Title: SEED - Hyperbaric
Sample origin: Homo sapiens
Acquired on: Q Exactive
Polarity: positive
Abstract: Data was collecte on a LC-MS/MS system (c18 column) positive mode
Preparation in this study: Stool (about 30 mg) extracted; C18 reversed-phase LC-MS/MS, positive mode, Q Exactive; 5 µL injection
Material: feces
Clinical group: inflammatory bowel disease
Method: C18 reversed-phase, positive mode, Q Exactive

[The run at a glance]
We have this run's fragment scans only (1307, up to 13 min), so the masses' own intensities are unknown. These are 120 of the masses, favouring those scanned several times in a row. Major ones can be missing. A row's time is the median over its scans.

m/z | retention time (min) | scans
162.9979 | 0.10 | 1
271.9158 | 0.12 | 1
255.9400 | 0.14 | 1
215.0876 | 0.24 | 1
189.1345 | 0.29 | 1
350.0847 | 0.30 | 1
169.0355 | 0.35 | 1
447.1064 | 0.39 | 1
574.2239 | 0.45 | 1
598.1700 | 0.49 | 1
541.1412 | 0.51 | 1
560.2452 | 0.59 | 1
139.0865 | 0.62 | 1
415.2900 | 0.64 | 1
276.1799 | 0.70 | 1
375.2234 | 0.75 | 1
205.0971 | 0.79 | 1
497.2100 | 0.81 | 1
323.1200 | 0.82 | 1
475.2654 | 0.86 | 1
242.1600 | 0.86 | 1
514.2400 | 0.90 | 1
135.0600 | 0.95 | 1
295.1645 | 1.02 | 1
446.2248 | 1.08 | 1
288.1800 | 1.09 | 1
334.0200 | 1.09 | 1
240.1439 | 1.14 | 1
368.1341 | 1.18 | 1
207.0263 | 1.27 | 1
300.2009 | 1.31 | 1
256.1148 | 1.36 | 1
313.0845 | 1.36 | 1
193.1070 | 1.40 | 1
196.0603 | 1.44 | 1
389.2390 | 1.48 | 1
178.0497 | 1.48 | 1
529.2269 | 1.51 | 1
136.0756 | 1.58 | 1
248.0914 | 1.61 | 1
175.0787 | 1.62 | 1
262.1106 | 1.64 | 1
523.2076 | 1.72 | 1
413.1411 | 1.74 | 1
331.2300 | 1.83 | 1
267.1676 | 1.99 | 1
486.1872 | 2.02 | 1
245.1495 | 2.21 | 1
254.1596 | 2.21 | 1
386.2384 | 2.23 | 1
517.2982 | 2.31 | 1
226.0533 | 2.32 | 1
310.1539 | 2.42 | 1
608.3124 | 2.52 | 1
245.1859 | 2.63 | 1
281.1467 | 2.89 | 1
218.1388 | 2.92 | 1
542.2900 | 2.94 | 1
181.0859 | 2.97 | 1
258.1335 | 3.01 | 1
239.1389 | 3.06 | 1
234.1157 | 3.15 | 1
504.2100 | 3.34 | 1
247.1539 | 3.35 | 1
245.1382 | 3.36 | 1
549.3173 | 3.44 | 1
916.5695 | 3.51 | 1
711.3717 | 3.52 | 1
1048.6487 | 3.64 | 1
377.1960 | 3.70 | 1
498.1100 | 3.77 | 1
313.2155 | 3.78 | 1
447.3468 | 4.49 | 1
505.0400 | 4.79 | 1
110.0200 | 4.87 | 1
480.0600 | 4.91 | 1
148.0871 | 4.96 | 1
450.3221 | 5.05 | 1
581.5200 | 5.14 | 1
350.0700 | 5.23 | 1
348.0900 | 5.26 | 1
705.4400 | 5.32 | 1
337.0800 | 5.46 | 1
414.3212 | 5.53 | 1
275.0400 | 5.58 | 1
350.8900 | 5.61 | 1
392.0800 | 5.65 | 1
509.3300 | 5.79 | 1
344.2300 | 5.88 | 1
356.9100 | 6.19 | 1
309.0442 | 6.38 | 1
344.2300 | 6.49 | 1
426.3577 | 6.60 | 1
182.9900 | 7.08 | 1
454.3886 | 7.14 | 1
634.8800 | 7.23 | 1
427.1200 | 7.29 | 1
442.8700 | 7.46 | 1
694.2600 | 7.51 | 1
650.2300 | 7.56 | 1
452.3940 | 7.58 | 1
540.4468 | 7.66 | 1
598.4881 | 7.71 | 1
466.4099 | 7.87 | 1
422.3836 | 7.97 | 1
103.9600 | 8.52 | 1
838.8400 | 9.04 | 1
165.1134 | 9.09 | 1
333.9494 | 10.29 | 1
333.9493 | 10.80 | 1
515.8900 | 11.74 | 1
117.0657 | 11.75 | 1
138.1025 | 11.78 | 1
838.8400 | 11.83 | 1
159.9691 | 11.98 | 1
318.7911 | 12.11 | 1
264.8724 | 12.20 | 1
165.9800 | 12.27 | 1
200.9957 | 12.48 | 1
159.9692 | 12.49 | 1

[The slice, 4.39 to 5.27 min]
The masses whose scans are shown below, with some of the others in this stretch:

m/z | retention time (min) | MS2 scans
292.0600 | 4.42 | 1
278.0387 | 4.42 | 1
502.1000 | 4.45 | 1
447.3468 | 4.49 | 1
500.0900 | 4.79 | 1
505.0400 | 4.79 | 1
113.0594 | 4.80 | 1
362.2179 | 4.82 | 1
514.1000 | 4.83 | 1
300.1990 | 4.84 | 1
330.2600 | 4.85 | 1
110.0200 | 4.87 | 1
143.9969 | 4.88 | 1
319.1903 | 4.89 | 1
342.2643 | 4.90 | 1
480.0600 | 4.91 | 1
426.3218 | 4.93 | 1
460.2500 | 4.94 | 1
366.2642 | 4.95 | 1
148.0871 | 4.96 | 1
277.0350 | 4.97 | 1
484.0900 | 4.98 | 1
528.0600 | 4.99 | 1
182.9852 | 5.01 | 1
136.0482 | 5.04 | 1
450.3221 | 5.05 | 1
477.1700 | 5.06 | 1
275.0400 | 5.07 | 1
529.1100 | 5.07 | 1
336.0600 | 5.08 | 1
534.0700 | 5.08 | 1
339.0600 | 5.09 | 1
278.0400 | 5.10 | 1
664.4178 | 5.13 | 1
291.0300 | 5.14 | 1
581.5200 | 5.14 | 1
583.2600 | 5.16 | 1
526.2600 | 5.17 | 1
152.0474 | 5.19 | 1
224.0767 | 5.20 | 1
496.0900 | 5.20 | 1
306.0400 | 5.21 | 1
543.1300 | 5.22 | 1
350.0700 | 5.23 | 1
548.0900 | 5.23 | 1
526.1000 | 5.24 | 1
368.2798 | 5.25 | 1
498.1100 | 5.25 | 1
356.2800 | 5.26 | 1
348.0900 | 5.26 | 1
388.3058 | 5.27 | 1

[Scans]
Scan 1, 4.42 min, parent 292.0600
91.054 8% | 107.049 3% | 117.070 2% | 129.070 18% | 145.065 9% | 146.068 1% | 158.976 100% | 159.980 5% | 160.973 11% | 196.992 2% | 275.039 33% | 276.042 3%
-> Small ions: 129.070 C10H9+, 91.054 C7H7+. Formula: undetermined. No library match.

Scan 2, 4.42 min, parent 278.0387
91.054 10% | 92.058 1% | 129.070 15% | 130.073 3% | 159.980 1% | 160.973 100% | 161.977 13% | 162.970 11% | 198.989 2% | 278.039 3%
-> Likely inorganic or metal-containing ion. Estimated probability 0.80.

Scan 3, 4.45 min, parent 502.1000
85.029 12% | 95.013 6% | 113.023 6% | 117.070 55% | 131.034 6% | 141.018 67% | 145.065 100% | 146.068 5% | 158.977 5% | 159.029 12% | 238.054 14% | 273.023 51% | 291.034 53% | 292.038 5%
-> Likely formula C22H22Cl2O8 ([M+NH4]+, ion C22H26Cl2NO8+). Estimated probability 0.88.
Peak formulas, by exact mass: 85.029 C4H5O2+; 95.013 C5H3O2+; 113.023 C5H5O3+; 117.070 C9H9+; 131.034 C5H7O4+; 141.018 C6H5O4+; 145.065 C10H9O+; 158.977 C7H5Cl2+; 159.029 C6H7O5+; 238.054 C16H11Cl+•; 273.023 C16H11Cl2+; 291.034 C16H13Cl2O+

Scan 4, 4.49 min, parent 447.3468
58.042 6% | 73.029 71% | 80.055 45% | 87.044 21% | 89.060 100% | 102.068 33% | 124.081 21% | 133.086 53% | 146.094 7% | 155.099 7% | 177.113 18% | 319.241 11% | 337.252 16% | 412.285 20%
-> Small ions: 133.086 C6H13O3+, 89.060 C4H9O2+, 87.044 C4H7O2+, 73.029 C3H5O2+. Often a marker: 133.086 (polyethylene glycol unit), 89.060 (polyethylene glycol unit); isomers are possible. Formula: undetermined. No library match.

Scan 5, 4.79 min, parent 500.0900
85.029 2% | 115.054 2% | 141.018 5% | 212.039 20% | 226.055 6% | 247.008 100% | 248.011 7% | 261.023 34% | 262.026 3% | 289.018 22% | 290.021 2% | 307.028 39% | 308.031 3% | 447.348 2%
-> Likely formula C22H20Cl2O8 ([M+NH4]+, ion C22H24Cl2NO8+). Estimated probability 0.81.
Peak formulas, by exact mass: 141.018 C6H5O4+; 212.039 C14H9Cl+•; 247.008 C14H9Cl2+; 261.023 C15H11Cl2+; 289.018 C16H11Cl2O+; 307.028 C16H13Cl2O2+ loss of C6H11NO6

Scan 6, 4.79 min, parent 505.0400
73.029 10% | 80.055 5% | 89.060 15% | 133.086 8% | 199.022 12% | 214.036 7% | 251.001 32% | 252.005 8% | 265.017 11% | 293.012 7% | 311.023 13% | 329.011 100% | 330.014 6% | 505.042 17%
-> Best ion formula, uncertain: C22H20Cl2NaO8+. This ion alone may not settle the call. Estimated probability 0.77.
Peak formulas, by exact mass: 73.029 C3H5O2+; 89.060 C4H9O2+; 133.086 C6H13O3+; 199.022 C6H8NaO6+; 251.001 C13H9Cl2O+; 265.017 C14H11Cl2O+; 329.011 C16H12Cl2NaO2+ loss of C6H8O6; 505.042 C22H20Cl2NaO8+ precursor

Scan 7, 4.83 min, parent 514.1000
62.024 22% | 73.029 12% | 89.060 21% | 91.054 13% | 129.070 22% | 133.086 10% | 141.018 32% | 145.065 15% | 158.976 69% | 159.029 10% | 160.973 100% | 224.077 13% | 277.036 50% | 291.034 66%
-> Small ions: 133.086 C6H13O3+, 129.070 C10H9+, 91.054 C7H7+, 89.060 C4H9O2+, 73.029 C3H5O2+. Often a marker: 89.060 (polyethylene glycol unit); isomers are possible. Formula: undetermined. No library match.

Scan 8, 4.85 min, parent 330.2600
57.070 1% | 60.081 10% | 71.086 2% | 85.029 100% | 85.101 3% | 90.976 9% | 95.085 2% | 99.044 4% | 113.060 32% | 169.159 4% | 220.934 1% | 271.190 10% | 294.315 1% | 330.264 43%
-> Small ions: 113.060 C6H9O2+, 85.029 C4H5O2+, 60.081 C3H10N+. Often a marker: 85.029 (the acylcarnitine marker); isomers are possible. Formula: undetermined. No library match.

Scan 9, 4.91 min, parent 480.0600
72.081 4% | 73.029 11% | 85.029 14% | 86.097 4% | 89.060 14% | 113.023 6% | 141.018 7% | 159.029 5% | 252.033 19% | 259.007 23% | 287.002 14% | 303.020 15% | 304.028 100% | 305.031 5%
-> Mass differences fit C6H8O6 to 304.028. Small ions: 113.023 C5H5O3+, 89.060 C4H9O2+, 85.029 C4H5O2+, 73.029 C3H5O2+. Formula: undetermined. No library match.

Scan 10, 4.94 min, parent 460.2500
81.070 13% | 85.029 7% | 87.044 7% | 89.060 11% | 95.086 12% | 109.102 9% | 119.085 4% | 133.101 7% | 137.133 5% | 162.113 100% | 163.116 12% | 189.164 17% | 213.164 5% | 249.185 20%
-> Small ions: 162.113 C7H16NO3+, 133.101 C10H13+, 109.102 C8H13+, 95.086 C7H11+, 89.060 C4H9O2+, 87.044 C4H7O2+, 85.029 C4H5O2+, 81.070 C6H9+. Ranked ion formulas (unconfirmed): C26H38NO4S+, score 0.27. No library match.

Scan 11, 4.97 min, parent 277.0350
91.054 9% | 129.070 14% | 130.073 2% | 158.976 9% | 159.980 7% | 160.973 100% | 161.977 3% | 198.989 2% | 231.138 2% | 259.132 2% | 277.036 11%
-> Likely inorganic or metal-containing ion. Estimated probability 0.80.

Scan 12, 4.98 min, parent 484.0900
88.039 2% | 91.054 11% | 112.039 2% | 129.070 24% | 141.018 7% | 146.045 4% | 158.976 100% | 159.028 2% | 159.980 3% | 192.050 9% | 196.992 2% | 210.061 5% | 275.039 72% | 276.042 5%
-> Ranked ion formulas (unconfirmed): C20H22NO11S+, score 0.85. The first would be C20H18O11S as [M+NH4]+. Under C20H22NO11S+: assigned ions: 275.039 C10H11O9+, 210.061 C6H12NO7+, 192.050 C6H10NO6+, 141.018 C6H5O4+, 129.070 C10H9+, 91.054 C7H7+. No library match.

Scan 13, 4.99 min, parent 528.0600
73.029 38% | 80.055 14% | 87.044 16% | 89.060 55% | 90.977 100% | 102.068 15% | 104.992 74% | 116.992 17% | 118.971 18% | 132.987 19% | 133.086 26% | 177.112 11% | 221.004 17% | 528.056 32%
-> Small ions: 133.086 C6H13O3+, 89.060 C4H9O2+, 87.044 C4H7O2+, 73.029 C3H5O2+. Often a marker: 133.086 (polyethylene glycol unit), 89.060 (polyethylene glycol unit); isomers are possible. Formula: undetermined. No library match.

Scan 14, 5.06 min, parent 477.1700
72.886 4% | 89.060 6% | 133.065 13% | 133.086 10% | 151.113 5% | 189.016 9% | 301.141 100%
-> Likely formula C22H30O10 ([M+Na]+, ion C22H30NaO10+). Estimated probability 0.85.
Peak formulas, by exact mass: 89.060 C4H9O2+; 133.065 C9H9O+; 133.086 C6H13O3+; 189.016 C8H6NaO4+; 301.141 C16H22NaO4+ loss of C6H8O6

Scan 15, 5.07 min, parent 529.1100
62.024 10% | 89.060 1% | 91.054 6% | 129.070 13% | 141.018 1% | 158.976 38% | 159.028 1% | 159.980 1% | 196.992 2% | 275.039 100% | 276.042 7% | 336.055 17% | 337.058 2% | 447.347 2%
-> Small ions: 129.070 C10H9+, 91.054 C7H7+. Formula: undetermined. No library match.

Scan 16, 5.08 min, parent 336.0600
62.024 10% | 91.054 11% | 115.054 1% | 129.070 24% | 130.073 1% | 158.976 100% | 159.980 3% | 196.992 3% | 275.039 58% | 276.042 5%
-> Small ions: 129.070 C10H9+, 91.054 C7H7+. Formula: undetermined. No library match.

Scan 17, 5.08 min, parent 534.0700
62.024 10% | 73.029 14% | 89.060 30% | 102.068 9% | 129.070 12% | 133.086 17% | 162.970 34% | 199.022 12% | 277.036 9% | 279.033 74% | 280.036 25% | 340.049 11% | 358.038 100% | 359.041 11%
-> Mass differences fit C6H8O6 to 358.038. Small ions: 133.086 C6H13O3+, 129.070 C10H9+, 89.060 C4H9O2+, 73.029 C3H5O2+. Often a marker: 133.086 (polyethylene glycol unit), 89.060 (polyethylene glycol unit); isomers are possible. Formula: undetermined. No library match.

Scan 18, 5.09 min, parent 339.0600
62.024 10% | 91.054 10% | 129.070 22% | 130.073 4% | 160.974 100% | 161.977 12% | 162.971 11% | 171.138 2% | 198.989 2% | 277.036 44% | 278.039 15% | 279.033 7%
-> Small ions: 129.070 C10H9+, 91.054 C7H7+. Formula: undetermined. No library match.

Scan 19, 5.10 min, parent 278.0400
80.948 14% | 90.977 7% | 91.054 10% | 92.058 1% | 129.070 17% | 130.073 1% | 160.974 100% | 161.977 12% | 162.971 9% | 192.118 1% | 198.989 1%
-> Likely inorganic or metal-containing ion. Estimated probability 0.80.

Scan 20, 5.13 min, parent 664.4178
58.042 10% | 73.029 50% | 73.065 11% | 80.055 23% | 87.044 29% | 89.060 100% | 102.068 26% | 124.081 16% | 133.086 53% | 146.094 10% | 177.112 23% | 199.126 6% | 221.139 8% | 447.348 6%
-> Small ions: 133.086 C6H13O3+, 89.060 C4H9O2+, 87.044 C4H7O2+, 73.065 C4H9O+, 73.029 C3H5O2+. Often a marker: 133.086 (polyethylene glycol unit), 89.060 (polyethylene glycol unit); isomers are possible. Ranked ion formulas (unconfirmed): C33H63NO10P+, score 0.48. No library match.

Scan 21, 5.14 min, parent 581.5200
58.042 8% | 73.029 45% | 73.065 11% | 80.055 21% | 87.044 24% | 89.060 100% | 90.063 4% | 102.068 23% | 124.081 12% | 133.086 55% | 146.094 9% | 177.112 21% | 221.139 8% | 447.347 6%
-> Small ions: 133.086 C6H13O3+, 89.060 C4H9O2+, 87.044 C4H7O2+, 73.065 C4H9O+, 73.029 C3H5O2+. Often a marker: 133.086 (polyethylene glycol unit), 89.060 (polyethylene glycol unit); isomers are possible. Formula: undetermined. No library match.

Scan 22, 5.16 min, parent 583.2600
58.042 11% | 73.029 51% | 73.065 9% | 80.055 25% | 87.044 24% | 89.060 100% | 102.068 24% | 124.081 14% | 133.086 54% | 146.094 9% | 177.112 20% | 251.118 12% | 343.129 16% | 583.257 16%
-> Small ions: 133.086 C6H13O3+, 89.060 C4H9O2+, 87.044 C4H7O2+, 73.065 C4H9O+, 73.029 C3H5O2+. Often a marker: 133.086 (polyethylene glycol unit), 89.060 (polyethylene glycol unit); isomers are possible. Formula: undetermined. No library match.

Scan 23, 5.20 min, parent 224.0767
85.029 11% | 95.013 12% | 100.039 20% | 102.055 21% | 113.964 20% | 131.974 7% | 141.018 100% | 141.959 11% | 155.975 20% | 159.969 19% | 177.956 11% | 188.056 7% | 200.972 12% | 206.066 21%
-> Best ion formula, uncertain: C7H14NO7+. Estimated probability 0.78.
Possible structures for C7H13NO7 [M+H]+ (probability): C-(1-hydrogyl-beta-glucopyranosyl) formamide, NC(=O)C1(O)OC(CO)C(O)C(O)C1O, p=20%; 3,4,5,6-tetrahydroxy-N-(hydroxymethyl)-2-oxohexanamide, O=C(NCO)C(=O)C(O)C(O)C(O)CO, p=11%; something else, p=69%
Peak formulas, by exact mass: 85.029 C4H5O2+ loss of C3H9NO5; 95.013 C5H3O2+; 100.039 C4H6NO2+ loss of C3H8O5; 102.055 C4H8NO2+ loss of C3H6O5; 141.018 C6H5O4+; 188.056 C7H10NO5+ loss of 2 H2O; 206.066 C7H12NO6+ loss of H2O

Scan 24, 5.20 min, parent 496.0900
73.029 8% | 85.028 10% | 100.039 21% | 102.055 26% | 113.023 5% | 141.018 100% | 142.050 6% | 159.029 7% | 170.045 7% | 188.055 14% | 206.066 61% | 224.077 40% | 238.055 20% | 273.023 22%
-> Ranked ion formulas (unconfirmed): C21H22NO11S+, score 0.84. Under C21H22NO11S+: fragment formulas: 273.023 C10H9O9+, 238.055 C7H12NO8+, 224.077 C7H14NO7+, 206.066 C7H12NO6+, 188.055 C7H10NO5+, 170.045 C7H8NO4+, 159.029 C6H7O5+, 141.018 C6H5O4+, 113.023 C5H5O3+, 85.028 C4H5O2+, 73.029 C3H5O2+. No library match.

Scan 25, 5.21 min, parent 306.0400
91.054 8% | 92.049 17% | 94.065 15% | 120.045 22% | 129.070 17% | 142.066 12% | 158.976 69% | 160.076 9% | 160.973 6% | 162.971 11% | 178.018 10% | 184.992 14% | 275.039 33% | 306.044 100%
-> Small ions: 94.065 C6H8N+, 92.049 C6H6N+, 91.054 C7H7+. Formula: undetermined. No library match.

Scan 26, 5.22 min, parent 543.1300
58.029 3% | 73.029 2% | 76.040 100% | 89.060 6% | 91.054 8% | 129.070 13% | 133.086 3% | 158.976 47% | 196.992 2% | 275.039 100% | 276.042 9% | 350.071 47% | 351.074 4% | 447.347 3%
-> Likely formula C24H25Cl2NO8 ([M+NH4]+, ion C24H29Cl2N2O8+). Estimated probability 0.81. Likely class: Organooxygen compounds.
Possible structures for C24H25Cl2NO8 [M+NH4]+ (probability): Sertraline carbamoyl glucuronide, CN(C(=O)OC1OC(C(=O)O)C(O)C(O)C1O)C1CCC(c2ccc(Cl)c(Cl)c2)c2ccccc21, p=48%; O=C(COC1OC(C(=O)O)C(O)C(O)C1O)NC1CCC(c2ccc(Cl)c(Cl)c2)c2ccccc21 (in silico), p=4%; something else, p=48%
Peak formulas, by exact mass: 76.040 C2H6NO2+; 89.060 C4H9O2+; 91.054 C7H7+; 129.070 C10H9+; 158.976 C7H5Cl2+; 275.039 C16H13Cl2+; 350.071 C18H18Cl2NO2+ loss of C6H11NO6

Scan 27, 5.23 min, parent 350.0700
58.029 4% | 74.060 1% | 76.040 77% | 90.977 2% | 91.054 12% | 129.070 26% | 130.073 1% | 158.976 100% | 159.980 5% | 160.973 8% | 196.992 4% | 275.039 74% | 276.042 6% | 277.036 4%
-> Tentatively COC(=O)NC1CCC(c2ccc(Cl)c(Cl)c2)c2ccccc21 or a related isomer (C18H17Cl2NO2, [M+H]+). Estimated probability 0.51.
Possible structures for C18H17Cl2NO2 [M+H]+ (probability): COC(=O)NC1CCC(c2ccc(Cl)c(Cl)c2)c2ccccc21, p=15%; CN(C(=O)O)C1CCC(c2ccc(Cl)c(Cl)c2)c2ccccc21 (in silico), p=7%; something else, p=78%
Peak formulas, by exact mass: 76.040 C2H6NO2+; 91.054 C7H7+; 129.070 C10H9+; 158.976 C7H5Cl2+ loss of C11H13NO2; 275.039 C16H13Cl2+ loss of C2H5NO2

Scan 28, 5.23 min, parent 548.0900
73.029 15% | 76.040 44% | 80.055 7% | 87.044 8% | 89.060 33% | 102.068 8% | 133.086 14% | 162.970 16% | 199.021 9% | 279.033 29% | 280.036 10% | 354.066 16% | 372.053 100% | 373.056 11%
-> Small ions: 133.086 C6H13O3+, 89.060 C4H9O2+, 87.044 C4H7O2+, 76.040 C2H6NO2+, 73.029 C3H5O2+. Often a marker: 89.060 (polyethylene glycol unit); isomers are possible. Formula: undetermined. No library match.

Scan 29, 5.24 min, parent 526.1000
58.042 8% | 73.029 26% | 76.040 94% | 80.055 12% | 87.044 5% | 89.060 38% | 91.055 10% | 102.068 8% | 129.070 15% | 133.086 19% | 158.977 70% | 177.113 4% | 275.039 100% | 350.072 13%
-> Best ion formula, uncertain: C24H26Cl2NO8+. This ion alone may not settle the call. Estimated probability 0.58.
Peak formulas, by exact mass: 73.029 C3H5O2+; 76.040 C2H6NO2+; 87.044 C4H7O2+; 89.060 C4H9O2+; 91.055 C7H7+; 129.070 C10H9+; 133.086 C6H13O3+; 158.977 C7H5Cl2+; 177.113 C8H17O4+; 275.039 C16H13Cl2+; 350.072 C18H18Cl2NO2+ loss of C6H8O6

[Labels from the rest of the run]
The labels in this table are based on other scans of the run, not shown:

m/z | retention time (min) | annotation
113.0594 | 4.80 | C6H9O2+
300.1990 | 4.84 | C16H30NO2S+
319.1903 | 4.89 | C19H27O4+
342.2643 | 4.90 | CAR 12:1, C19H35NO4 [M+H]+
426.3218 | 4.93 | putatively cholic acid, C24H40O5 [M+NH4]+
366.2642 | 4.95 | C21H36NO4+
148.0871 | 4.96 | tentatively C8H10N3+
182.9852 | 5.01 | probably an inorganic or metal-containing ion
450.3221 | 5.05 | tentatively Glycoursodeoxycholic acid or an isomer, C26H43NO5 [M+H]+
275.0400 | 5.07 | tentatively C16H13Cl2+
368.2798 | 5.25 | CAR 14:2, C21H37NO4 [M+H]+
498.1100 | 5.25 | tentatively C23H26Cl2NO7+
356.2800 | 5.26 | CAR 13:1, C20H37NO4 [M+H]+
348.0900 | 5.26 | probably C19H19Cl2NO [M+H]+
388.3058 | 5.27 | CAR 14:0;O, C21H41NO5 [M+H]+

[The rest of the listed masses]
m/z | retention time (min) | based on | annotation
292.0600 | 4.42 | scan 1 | unlabelled
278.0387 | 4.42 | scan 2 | probably an inorganic or metal-containing ion
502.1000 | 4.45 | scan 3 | probably C22H22Cl2O8 [M+NH4]+
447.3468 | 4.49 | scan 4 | unlabelled
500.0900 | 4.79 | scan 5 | probably C22H20Cl2O8 [M+NH4]+
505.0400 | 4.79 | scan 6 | tentatively C22H20Cl2NaO8+
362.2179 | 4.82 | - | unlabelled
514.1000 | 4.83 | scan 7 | unlabelled
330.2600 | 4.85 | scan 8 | unlabelled
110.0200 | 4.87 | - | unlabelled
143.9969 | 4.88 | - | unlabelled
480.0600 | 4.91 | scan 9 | unlabelled
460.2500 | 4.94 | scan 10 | unlabelled
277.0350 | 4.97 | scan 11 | probably an inorganic or metal-containing ion
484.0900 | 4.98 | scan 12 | unlabelled
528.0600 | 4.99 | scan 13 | unlabelled
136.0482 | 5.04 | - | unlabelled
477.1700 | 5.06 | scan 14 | probably C22H30O10 [M+Na]+
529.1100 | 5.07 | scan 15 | unlabelled
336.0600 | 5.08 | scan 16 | unlabelled
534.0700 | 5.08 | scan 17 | unlabelled
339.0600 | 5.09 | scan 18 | unlabelled
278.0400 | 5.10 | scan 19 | probably an inorganic or metal-containing ion
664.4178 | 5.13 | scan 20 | unlabelled
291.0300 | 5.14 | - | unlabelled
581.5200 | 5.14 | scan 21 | unlabelled
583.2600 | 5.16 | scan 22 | unlabelled
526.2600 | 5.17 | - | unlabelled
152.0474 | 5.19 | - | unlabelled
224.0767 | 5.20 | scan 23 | tentatively C7H14NO7+
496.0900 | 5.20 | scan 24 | unlabelled
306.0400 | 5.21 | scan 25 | unlabelled
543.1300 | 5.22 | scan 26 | probably C24H25Cl2NO8 [M+NH4]+
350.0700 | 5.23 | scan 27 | tentatively COC(=O)NC1CCC(c2ccc(Cl)c(Cl)c2)c2ccccc21 or an isomer, C18H17Cl2NO2 [M+H]+
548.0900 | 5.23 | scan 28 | unlabelled
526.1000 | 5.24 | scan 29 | tentatively C24H26Cl2NO8+